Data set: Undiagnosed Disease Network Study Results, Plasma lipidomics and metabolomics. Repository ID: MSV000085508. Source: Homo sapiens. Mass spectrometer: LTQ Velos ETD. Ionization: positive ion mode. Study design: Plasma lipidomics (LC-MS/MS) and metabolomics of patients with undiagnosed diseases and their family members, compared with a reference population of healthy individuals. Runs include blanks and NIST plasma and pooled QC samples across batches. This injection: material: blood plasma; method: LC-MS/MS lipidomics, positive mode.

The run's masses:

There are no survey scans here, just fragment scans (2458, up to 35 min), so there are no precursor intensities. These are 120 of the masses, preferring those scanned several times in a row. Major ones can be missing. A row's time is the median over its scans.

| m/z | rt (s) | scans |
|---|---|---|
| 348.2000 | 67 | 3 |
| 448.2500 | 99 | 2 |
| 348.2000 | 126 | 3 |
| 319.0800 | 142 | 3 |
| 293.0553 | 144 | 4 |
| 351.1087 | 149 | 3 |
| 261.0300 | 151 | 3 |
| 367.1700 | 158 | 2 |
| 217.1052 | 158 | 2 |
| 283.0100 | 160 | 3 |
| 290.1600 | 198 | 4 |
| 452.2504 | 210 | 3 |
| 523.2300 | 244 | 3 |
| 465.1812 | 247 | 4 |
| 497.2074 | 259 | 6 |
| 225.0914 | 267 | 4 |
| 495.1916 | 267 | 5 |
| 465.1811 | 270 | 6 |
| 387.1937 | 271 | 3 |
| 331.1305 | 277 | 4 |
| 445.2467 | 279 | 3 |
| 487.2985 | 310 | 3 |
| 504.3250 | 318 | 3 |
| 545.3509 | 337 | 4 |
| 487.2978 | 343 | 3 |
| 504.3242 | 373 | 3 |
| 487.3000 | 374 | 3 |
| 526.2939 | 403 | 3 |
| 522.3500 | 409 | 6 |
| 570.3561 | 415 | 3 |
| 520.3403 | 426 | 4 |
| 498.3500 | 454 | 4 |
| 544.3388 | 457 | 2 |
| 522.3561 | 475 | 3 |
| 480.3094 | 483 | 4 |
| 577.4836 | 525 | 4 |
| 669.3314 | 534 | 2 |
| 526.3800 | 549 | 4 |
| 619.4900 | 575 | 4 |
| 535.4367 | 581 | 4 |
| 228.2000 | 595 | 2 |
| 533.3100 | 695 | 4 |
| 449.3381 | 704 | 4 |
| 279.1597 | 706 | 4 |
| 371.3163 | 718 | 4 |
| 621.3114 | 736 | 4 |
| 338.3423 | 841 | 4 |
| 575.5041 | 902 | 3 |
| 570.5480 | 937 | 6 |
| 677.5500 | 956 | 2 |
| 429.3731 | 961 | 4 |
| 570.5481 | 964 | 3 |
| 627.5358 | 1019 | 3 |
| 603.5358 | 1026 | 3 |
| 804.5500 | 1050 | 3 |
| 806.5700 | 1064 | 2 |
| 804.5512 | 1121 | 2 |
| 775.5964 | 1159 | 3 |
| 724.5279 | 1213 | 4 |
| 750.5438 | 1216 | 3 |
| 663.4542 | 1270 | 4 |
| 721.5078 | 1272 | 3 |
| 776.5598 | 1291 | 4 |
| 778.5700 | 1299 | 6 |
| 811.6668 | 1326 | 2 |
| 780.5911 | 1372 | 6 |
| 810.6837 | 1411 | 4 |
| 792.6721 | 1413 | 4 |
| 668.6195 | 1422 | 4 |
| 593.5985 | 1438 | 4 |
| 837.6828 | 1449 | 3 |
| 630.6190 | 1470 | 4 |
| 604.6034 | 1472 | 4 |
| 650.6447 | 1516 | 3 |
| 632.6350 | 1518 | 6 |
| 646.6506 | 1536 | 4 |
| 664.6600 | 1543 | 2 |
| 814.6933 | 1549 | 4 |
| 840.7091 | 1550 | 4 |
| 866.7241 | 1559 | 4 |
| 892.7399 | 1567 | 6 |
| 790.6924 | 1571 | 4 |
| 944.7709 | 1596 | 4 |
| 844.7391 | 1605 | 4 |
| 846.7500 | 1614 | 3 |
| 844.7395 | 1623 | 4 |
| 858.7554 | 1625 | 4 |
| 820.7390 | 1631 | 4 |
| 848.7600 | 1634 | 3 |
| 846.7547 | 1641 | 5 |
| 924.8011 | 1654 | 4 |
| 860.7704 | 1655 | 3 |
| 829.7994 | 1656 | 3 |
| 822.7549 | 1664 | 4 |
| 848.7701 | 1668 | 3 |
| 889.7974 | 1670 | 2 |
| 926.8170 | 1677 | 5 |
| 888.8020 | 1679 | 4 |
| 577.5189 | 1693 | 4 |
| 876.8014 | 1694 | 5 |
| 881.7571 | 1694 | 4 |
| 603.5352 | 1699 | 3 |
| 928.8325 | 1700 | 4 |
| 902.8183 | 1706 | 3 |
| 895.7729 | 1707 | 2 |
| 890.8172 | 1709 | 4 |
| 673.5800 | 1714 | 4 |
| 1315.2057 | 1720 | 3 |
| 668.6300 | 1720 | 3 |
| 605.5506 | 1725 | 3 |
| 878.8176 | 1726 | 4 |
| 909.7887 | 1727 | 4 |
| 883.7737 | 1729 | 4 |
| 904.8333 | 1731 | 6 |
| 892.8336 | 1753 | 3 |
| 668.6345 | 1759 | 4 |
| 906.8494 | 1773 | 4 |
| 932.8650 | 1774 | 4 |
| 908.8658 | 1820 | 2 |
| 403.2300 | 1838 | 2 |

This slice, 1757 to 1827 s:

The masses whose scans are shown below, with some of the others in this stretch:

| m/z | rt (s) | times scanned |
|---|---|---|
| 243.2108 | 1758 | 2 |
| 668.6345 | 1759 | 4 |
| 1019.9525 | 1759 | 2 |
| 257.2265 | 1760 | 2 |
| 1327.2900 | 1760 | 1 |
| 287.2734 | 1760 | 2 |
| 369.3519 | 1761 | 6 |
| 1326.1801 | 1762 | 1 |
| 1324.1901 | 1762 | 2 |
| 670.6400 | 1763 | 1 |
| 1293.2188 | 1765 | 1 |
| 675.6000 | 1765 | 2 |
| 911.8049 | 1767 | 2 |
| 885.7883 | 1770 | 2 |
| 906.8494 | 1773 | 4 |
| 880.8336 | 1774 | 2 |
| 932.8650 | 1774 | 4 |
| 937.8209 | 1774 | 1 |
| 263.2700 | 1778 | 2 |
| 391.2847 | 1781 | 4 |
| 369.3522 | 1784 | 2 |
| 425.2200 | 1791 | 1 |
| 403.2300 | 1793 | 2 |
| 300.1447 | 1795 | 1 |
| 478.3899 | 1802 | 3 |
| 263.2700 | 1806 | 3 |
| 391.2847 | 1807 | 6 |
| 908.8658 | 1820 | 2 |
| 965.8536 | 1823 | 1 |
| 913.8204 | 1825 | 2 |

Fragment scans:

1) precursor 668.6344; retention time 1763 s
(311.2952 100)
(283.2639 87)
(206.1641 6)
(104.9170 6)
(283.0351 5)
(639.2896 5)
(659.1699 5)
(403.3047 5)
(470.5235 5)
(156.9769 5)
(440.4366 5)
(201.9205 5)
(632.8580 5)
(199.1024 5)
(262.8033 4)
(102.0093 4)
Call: Lipid CE 18:1 (C45H78O2, [M+NH4]+); chains and positions are not fixed. This scan alone may not settle the call. Estimated probability 0.93.
Peaks: 311.2952 C20H39O2+; 283.2639 C18H35O2+

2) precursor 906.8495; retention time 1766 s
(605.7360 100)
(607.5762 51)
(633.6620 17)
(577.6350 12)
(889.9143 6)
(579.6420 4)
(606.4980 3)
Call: The ion is C57H112NO6+. This scan alone may not settle the call.

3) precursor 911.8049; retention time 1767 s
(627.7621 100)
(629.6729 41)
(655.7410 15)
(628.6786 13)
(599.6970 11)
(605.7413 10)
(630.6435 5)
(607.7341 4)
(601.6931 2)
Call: The ion is C57H108NaO6+. This scan alone may not settle the call.

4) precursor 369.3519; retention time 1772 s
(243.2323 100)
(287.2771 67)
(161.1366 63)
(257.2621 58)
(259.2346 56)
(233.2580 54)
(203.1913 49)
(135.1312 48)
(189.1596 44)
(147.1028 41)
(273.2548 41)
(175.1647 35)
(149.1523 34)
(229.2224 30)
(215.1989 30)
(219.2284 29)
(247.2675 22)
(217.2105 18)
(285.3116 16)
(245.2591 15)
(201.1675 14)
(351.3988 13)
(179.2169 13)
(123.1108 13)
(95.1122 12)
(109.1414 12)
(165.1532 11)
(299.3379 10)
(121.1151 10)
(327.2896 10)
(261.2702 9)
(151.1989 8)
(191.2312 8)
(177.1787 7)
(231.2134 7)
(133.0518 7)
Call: Best ion formula, uncertain: C27H45+. This scan alone may not settle the call. Much of the strong signal is not assigned to this ion.

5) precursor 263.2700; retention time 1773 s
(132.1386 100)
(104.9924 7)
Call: Best ion formula, uncertain: C14H35N2O2+. Estimated probability 0.74.
Peaks: 132.1386 C7H18NO+

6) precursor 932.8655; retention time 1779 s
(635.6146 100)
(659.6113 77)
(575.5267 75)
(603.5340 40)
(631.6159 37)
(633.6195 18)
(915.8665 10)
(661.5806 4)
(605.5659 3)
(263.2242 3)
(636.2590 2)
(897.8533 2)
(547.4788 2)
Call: Best ion formula, uncertain: C59H114NO6+.

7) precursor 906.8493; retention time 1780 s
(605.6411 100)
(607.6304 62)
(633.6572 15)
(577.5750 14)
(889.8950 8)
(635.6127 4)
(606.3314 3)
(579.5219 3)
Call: Best ion formula, uncertain: C57H112NO6+. This scan alone may not settle the call.

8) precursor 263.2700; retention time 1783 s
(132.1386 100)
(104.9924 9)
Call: Best ion formula, uncertain: C14H35N2O2+. Estimated probability 0.74.
Peaks: 132.1386 C7H18NO+

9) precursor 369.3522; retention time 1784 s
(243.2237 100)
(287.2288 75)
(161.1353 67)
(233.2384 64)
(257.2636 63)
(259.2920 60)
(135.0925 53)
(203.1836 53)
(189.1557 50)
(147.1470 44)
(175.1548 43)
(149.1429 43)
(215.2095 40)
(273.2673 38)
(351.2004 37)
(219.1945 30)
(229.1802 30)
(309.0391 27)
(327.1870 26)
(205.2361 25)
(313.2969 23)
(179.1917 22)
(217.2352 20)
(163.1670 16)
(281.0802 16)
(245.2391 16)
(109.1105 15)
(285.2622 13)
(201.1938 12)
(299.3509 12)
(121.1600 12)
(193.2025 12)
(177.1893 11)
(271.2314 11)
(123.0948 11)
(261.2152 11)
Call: Best ion formula, uncertain: C27H45+. This scan alone may not settle the call. Much of the strong signal is not assigned to this ion.

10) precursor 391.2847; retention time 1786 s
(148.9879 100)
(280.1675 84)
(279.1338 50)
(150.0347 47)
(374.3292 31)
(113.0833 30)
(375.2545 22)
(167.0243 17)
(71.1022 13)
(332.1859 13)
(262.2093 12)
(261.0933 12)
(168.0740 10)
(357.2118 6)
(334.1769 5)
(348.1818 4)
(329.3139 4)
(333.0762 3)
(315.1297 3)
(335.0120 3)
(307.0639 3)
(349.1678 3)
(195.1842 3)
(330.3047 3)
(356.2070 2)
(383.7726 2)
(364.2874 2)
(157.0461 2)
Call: The ion is C24H39O4+. This scan alone may not settle the call. Much of the strong signal is not assigned to this ion.

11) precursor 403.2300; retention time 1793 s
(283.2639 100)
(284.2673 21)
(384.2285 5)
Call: Ranked ion formulas (unconfirmed): C24H35O3S+ 0.26.

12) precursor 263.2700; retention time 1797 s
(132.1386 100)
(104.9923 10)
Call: Best ion formula, uncertain: C14H35N2O2+. Estimated probability 0.74.
Peaks: 132.1386 C7H18NO+

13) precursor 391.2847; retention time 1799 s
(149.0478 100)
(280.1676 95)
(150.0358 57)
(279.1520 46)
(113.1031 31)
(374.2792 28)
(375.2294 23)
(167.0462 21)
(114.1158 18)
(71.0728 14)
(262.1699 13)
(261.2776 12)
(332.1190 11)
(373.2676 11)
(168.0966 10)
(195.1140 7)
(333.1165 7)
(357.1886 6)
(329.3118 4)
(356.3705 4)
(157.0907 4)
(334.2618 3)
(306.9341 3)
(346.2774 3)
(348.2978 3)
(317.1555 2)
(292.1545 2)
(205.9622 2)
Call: Best ion formula, uncertain: C24H39O4+. This scan alone may not settle the call. Much of the strong signal is not assigned to this ion.

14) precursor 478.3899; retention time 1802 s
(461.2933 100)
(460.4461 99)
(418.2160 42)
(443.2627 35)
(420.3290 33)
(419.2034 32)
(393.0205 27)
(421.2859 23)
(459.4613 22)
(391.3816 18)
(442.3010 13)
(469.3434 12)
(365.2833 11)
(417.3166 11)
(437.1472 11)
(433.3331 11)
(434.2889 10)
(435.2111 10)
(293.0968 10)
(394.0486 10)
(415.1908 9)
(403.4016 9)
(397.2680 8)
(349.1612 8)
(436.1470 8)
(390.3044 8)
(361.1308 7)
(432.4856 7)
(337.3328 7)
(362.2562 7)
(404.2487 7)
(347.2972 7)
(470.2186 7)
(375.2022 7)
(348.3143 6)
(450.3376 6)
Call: Best ion formula, uncertain: C29H52NO4+. This scan alone may not settle the call.

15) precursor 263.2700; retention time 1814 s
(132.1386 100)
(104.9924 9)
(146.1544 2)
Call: Best ion formula, uncertain: C14H35N2O2+. Estimated probability 0.74.
Peaks: 132.1386 C7H18NO+

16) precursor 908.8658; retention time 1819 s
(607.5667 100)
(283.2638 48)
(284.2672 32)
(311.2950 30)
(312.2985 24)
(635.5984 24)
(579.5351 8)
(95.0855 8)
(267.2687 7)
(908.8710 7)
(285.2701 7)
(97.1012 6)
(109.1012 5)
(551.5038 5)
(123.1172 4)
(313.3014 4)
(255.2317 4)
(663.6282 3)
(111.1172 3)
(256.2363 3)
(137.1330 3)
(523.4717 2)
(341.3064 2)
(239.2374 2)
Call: triacylglycerol; TG 54:0; C57H110O6; [M+NH4]+. Sum composition; the individual chains are not resolved.
Peaks: 908.8710 C57H114NO6+ (precursor); 635.5984 C41H79O4+; 607.5667 C39H75O4+; 579.5351 C37H71O4+; 551.5038 C35H67O4+; 311.2950 C20H39O2+; 283.2638 C18H35O2+; 267.2687 C18H35O+; 109.1012 C8H13+; 97.1012 C7H13+; 95.0855 C7H11+

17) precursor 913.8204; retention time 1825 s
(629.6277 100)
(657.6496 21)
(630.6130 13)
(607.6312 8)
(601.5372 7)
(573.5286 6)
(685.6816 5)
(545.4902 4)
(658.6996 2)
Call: Appears at about the same time as scan 16, and together they fit one molecule, C57H110O6, as [M+NH4]+ there and [M+Na]+ here. So this ion is probably C57H110NaO6+.

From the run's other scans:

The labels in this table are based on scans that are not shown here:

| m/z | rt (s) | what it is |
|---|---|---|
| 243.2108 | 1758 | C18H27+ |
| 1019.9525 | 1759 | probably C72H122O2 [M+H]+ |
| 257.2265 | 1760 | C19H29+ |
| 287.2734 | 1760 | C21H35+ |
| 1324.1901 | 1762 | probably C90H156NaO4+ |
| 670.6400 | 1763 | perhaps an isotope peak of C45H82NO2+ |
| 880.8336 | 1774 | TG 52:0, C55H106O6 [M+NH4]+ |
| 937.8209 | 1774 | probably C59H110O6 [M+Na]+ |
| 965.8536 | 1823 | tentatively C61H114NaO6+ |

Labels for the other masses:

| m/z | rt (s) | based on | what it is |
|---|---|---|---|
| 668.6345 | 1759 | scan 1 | likely CE 18:1, C45H78O2 [M+NH4]+ |
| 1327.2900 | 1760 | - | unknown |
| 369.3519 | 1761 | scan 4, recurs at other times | tentatively C27H45+ (the spectrum may be mixed) (perhaps background, or a peak's tail) |
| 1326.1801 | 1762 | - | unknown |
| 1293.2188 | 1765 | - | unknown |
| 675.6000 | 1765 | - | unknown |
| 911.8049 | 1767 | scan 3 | probably C57H108NaO6+ |
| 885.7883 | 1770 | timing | probably [M+Na]+ of the molecule that gives 880.8336 (TG 52:0) |
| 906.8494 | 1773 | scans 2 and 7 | probably C57H112NO6+ |
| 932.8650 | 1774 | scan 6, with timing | probably [M+NH4]+ of the molecule that gives 937.8209 (C59H110O6) |
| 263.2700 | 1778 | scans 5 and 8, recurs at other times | tentatively C14H35N2O2+ (perhaps background, or a peak's tail) |
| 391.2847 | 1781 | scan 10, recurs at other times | probably C24H39O4+ (the spectrum may be mixed) (perhaps background, or a peak's tail) |
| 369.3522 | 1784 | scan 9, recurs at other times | tentatively C27H45+ (the spectrum may be mixed) (perhaps background, or a peak's tail) |
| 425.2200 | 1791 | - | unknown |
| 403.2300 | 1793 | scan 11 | unknown |
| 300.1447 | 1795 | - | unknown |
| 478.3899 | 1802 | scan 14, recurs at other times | tentatively C29H52NO4+ (perhaps background, or a peak's tail) |
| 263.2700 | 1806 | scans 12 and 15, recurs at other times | tentatively C14H35N2O2+ (perhaps background, or a peak's tail) |
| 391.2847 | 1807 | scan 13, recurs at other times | tentatively C24H39O4+ (the spectrum may be mixed) (perhaps background, or a peak's tail) |
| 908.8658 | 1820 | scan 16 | TG 54:0, C57H110O6 [M+NH4]+ |
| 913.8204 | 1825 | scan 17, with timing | probably [M+Na]+ of the molecule that gives 908.8658 (TG 54:0) |

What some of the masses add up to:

- At 1774 s, 2 masses probably come from one molecule, TG 52:0 (C55H106O6): 880.8336 [M+NH4]+ and 885.7883 [M+Na]+.
- At 1774 s, 2 masses probably come from one molecule, C59H110O6: 937.8209 [M+Na]+ and 932.8650 [M+NH4]+.
- At 1820 s, 2 masses probably come from one molecule, TG 54:0 (C57H110O6): 908.8658 [M+NH4]+ and 913.8204 [M+Na]+.